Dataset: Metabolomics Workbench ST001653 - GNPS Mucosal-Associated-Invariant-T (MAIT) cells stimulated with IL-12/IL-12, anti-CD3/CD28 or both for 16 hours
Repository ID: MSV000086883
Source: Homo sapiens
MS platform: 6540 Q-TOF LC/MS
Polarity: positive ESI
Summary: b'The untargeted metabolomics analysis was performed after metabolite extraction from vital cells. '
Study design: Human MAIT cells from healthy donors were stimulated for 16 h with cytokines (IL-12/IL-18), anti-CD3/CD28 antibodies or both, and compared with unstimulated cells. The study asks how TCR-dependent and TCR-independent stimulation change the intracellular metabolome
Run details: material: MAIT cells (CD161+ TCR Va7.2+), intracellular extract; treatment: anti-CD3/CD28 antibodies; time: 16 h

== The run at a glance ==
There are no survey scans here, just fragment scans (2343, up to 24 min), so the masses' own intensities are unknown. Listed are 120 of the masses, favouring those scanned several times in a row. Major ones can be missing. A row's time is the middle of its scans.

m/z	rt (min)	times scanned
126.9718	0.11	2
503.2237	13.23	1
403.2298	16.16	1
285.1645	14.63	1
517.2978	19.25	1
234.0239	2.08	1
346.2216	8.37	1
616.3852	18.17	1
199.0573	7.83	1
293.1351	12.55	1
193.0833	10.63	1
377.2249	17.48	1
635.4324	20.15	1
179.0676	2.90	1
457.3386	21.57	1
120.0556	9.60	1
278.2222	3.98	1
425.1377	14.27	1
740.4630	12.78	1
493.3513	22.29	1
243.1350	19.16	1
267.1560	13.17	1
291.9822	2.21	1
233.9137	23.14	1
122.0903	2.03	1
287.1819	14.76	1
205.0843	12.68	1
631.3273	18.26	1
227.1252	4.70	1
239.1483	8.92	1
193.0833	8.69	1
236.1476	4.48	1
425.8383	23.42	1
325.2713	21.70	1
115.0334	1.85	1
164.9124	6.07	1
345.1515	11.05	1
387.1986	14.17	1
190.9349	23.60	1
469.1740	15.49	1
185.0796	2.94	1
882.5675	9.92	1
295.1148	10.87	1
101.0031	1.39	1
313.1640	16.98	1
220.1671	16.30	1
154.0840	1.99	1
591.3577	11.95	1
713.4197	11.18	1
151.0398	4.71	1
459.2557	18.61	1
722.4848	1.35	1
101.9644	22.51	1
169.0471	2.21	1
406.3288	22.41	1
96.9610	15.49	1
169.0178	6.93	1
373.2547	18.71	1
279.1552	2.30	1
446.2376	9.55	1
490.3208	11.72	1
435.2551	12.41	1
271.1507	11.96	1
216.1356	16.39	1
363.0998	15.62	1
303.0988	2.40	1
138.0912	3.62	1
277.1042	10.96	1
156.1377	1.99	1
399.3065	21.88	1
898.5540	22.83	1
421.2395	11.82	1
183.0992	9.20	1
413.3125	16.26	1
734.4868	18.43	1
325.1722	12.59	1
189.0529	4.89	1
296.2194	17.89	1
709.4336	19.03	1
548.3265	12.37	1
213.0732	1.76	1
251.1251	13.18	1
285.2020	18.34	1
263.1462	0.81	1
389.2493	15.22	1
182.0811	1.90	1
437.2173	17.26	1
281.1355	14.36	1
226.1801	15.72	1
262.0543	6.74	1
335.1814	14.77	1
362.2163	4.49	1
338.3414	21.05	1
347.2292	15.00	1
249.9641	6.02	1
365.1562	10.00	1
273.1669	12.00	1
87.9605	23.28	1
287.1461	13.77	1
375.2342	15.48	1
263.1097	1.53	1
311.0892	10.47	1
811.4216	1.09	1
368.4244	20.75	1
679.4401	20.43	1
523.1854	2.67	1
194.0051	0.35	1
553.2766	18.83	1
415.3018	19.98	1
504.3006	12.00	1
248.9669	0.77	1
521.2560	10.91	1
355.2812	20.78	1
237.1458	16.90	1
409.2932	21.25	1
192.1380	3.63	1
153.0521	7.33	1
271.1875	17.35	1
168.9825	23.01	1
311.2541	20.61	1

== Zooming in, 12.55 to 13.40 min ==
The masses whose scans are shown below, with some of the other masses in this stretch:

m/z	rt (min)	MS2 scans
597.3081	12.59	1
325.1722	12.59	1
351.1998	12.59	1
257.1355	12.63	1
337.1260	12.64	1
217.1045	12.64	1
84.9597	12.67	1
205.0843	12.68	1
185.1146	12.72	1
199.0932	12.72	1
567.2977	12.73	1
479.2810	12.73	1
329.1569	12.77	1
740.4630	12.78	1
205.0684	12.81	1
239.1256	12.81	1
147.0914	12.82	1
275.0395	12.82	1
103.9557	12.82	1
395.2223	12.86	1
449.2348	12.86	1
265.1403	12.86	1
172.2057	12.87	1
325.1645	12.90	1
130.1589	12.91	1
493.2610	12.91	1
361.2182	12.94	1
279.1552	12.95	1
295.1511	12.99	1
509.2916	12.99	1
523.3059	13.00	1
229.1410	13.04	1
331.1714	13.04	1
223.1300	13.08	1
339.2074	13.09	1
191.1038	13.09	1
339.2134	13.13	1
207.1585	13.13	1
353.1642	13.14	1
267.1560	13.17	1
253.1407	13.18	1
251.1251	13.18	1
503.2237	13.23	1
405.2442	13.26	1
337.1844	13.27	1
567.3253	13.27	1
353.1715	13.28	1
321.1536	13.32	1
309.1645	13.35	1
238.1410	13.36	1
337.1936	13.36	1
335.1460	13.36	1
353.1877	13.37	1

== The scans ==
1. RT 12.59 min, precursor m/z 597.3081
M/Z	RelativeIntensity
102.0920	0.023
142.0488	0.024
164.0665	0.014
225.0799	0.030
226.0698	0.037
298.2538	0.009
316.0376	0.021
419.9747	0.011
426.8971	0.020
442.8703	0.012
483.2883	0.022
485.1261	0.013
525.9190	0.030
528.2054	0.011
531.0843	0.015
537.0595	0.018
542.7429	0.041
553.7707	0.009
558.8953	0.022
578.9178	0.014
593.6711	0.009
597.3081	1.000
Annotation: Small ions: 142.0488 C6H8NO3+, 102.0920 C5H12NO+. No formula scored well. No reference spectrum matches.

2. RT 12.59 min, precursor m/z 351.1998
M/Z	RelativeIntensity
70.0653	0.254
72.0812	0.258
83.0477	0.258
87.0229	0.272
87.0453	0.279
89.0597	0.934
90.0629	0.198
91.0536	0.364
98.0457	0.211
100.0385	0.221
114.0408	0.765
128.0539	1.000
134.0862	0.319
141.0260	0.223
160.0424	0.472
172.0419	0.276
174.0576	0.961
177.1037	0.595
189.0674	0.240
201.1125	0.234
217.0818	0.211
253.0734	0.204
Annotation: Small ions: 100.0385 C4H6NO2+, 91.0536 C7H7+, 89.0597 C4H9O2+, 72.0812 C4H10N+, 70.0653 C4H8N+. No formula scored well. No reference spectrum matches.

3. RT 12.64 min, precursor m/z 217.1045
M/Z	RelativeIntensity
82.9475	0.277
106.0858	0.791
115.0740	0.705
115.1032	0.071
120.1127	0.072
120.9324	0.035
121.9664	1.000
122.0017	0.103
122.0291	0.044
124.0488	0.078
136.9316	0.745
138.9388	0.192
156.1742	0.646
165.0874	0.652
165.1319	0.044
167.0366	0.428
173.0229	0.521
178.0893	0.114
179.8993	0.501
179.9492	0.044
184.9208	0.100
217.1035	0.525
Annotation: Small ions: 120.1127 C4H14N3O+, 106.0858 C4H12NO2+. No formula scored well. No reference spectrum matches.

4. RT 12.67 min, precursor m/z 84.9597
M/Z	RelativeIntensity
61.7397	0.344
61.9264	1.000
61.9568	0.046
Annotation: Reads as inorganic or metal-containing ion. This scan alone may not settle the call.

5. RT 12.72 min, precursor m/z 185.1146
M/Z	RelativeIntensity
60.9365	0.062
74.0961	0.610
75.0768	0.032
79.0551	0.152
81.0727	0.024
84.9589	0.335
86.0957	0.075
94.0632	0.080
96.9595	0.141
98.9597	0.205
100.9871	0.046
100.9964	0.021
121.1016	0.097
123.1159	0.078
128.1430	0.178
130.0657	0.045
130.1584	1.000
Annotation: Best ion formula, uncertain: C8H18NaO3+. Another ion of the same compound would help confirm this. Some main peaks are unassigned, so the spectrum may be mixed.

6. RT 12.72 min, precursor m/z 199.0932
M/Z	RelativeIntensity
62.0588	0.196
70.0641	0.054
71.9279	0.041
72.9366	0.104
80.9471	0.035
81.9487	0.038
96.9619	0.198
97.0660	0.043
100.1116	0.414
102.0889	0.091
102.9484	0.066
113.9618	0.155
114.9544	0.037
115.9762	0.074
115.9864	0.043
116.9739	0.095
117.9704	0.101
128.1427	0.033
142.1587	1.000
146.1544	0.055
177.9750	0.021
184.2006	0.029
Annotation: Small ions: 70.0641 C4H8N+. No formula scored well. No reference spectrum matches.

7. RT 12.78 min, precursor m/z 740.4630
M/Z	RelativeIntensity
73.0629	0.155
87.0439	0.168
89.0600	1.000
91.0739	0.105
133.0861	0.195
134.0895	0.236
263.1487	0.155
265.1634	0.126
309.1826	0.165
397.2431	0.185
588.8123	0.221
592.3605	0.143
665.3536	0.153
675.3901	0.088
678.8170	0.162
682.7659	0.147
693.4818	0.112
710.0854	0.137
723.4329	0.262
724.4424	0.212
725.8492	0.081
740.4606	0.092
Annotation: HO-PEG16-OH, OCCOCCOCCOCCOCCOCCOCCOCCOCCOCCOCCOCCOCCOCCOCCOCCO; C32H66O17, [M+NH4]+. No standard was run.
Ranked candidates for C32H66O17 [M+NH4]+: HO-PEG16-OH, OCCOCCOCCOCCOCCOCCOCCOCCOCCOCCOCCOCCOCCOCCOCCOCCO (93%); other (7%)
Assigned peaks: 740.4606 C32H70NO17+ (precursor); 723.4329 C32H67O17+ (NH3 lost); 397.2431 C18H37O9+ from *CCOCCOCCOCCOCCOCCOCCOCCOCCO; 309.1826 C21H25O2+; 265.1634 C12H25O6+ from *CCOCCOCCOCCOCCOCCO; 263.1487 C12H23O6+; 133.0861 C6H13O3+ from *CCOCCOCCO; 89.0600 C4H9O2+ from *CCOCCO; 87.0439 C4H7O2+

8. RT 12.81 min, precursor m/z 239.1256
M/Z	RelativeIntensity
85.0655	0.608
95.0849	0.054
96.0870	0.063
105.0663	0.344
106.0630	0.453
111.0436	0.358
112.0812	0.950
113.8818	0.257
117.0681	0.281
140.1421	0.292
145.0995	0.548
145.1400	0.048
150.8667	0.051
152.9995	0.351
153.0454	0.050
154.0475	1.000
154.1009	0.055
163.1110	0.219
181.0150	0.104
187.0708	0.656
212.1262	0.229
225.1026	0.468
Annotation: Small ions: 95.0849 C7H11+, 85.0655 C5H9O+. No formula scored well. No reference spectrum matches.

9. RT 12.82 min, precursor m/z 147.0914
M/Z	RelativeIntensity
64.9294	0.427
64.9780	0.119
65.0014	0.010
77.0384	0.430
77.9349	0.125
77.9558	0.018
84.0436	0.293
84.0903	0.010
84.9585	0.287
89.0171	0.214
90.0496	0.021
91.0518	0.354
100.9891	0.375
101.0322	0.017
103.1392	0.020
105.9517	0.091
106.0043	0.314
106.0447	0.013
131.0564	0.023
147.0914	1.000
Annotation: Ion C9H11N2+, likely [M+H]+ of C9H10N2; structure open. Some main peaks are unassigned, so the spectrum may be mixed.

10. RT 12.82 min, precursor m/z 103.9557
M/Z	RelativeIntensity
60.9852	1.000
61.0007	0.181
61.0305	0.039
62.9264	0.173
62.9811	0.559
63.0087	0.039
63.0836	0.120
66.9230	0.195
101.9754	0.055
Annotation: Reads as inorganic or metal-containing ion. This scan alone may not settle the call.

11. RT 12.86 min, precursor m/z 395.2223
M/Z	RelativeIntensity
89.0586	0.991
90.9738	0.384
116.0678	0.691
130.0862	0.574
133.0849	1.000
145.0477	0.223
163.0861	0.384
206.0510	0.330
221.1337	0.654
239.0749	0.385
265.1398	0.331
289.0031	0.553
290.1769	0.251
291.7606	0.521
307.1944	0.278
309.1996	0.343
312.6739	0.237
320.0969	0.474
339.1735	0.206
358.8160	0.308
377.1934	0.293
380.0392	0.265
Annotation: Small ions: 130.0862 C6H12NO2+, 89.0586 C4H9O2+. No formula scored well. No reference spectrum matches.

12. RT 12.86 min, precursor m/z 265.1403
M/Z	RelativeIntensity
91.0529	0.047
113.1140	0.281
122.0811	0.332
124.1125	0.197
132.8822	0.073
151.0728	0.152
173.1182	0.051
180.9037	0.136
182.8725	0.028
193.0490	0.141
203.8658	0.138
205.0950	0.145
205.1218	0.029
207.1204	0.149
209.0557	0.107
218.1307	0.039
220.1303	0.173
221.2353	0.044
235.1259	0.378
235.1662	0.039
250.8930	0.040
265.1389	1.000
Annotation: Small ions: 122.0811 C4H12NO3+. No formula scored well. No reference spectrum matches.

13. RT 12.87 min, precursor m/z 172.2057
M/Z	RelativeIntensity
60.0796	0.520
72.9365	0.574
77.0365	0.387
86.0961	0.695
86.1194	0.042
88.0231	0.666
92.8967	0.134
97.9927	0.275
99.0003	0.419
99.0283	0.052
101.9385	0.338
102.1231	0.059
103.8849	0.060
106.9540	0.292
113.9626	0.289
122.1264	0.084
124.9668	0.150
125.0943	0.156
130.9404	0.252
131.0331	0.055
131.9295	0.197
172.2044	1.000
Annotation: Ion C11H26N+, likely [M+H]+ of C11H25N; structure open. Some main peaks are unassigned, so the spectrum may be mixed.

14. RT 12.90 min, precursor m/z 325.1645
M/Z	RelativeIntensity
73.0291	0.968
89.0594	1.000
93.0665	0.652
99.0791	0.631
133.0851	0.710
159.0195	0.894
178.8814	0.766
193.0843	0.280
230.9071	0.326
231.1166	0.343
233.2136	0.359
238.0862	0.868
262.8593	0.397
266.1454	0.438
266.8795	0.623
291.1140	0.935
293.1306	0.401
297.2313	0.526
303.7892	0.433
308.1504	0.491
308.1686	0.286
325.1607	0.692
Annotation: Small ions: 89.0594 C4H9O2+, 73.0291 C3H5O2+. No formula scored well. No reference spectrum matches.

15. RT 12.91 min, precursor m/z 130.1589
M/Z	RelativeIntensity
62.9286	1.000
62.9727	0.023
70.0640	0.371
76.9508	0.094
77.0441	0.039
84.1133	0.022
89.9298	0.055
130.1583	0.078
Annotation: Best ion formula, uncertain: C8H20N+. This scan alone may not settle the call. Some main peaks are unassigned, so the spectrum may be mixed.

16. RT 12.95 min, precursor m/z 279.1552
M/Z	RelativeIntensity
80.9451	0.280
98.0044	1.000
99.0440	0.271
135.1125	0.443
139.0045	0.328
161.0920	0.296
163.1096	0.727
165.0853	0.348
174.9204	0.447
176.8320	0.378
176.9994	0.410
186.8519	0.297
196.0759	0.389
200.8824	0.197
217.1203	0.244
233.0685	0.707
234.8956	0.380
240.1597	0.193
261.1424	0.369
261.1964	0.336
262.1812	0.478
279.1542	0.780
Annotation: Small ions: 135.1125 C5H15N2O2+, 99.0440 C5H7O2+. No formula scored well. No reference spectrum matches.

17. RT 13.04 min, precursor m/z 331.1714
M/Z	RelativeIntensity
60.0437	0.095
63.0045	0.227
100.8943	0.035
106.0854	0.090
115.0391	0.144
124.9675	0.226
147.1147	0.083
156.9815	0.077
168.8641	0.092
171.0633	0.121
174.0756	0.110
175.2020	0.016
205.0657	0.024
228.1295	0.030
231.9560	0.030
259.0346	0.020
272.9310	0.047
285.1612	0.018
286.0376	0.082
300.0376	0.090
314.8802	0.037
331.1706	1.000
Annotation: Small ions: 115.0391 C5H7O3+, 106.0854 C4H12NO2+, 60.0437 C2H6NO+. No formula scored well. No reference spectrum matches.

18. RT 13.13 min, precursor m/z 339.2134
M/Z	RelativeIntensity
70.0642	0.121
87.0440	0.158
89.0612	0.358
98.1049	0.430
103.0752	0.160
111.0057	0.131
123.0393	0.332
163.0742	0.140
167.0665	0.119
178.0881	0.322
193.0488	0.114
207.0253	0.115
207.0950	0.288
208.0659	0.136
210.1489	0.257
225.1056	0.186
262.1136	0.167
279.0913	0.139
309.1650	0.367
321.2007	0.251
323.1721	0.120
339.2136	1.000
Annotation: Small ions: 103.0752 C5H11O2+, 87.0440 C4H7O2+, 70.0642 C4H8N+. No formula scored well. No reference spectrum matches.

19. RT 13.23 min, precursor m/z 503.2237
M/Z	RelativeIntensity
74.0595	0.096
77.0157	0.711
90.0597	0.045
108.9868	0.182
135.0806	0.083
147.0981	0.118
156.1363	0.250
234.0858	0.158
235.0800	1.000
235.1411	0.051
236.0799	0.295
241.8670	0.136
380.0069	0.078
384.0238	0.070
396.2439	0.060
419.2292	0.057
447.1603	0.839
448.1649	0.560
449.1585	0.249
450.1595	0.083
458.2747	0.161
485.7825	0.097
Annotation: Neutral losses: C4H8 to 447.1603. Small ions: 135.0806 C9H11O+, 74.0595 C3H8NO+. No formula scored well. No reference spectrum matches.

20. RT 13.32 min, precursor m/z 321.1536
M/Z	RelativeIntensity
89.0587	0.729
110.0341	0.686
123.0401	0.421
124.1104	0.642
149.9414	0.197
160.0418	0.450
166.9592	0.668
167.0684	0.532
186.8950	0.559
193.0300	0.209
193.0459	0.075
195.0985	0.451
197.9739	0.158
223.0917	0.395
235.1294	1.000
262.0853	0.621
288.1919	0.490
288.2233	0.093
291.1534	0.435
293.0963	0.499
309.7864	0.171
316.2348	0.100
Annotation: Small ions: 110.0341 C4H4N3O+, 89.0587 C4H9O2+. No formula scored well. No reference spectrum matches.

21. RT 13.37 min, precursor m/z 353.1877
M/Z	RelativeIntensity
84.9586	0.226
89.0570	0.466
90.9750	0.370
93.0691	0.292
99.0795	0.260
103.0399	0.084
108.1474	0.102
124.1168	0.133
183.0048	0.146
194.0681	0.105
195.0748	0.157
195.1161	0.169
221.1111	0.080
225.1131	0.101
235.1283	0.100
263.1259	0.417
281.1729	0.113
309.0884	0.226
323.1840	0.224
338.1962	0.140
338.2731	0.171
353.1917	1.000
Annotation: Small ions: 93.0691 C7H9+. No formula scored well. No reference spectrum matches.

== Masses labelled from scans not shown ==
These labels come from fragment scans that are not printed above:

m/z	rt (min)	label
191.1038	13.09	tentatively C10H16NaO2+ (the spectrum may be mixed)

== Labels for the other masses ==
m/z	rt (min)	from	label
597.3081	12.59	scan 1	unknown
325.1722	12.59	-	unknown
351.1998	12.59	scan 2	unknown
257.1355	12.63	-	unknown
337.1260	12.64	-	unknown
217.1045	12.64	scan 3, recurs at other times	unknown (perhaps background, or a peak's tail)
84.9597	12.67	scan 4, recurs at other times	probably an inorganic or metal-containing ion (perhaps background, or a peak's tail)
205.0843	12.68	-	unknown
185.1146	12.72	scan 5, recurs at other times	tentatively C8H18NaO3+ (the spectrum may be mixed) (perhaps background, or a peak's tail)
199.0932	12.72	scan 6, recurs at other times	unknown (perhaps background, or a peak's tail)
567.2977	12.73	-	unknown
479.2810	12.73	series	probably a PEG-type polymer or detergent, in a series 44.026 Da apart in neutral mass
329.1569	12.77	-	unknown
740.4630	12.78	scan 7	HO-PEG16-OH, C32H66O17 [M+NH4]+, usually a lab contaminant
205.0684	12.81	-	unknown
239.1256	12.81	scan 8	unknown
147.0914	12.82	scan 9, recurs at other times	probably C9H10N2 [M+H]+ (the spectrum may be mixed) (perhaps background, or a peak's tail)
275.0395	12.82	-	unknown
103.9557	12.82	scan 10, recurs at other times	probably an inorganic or metal-containing ion (perhaps background, or a peak's tail)
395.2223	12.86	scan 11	unknown
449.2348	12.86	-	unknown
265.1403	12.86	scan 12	unknown
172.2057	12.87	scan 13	probably C11H25N [M+H]+ (the spectrum may be mixed)
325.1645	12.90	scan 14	unknown
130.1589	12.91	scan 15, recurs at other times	tentatively C8H20N+ (the spectrum may be mixed) (perhaps background, or a peak's tail)
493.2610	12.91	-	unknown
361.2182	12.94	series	probably a PEG-type polymer or detergent, in a series 44.026 Da apart in neutral mass
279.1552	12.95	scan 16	unknown
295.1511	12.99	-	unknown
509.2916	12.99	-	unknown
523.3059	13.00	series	probably a PEG-type polymer or detergent, in a series 44.026 Da apart in neutral mass
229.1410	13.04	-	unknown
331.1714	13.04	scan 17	unknown
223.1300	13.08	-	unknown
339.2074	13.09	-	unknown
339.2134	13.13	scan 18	unknown
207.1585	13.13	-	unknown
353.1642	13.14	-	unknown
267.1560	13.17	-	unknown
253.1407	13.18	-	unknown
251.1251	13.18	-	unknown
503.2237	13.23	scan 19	unknown
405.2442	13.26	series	probably a PEG-type polymer or detergent, in a series 44.026 Da apart in neutral mass
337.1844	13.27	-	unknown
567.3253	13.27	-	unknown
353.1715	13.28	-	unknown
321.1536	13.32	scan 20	unknown
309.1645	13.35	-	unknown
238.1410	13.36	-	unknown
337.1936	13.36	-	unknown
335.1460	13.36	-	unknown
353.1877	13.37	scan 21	unknown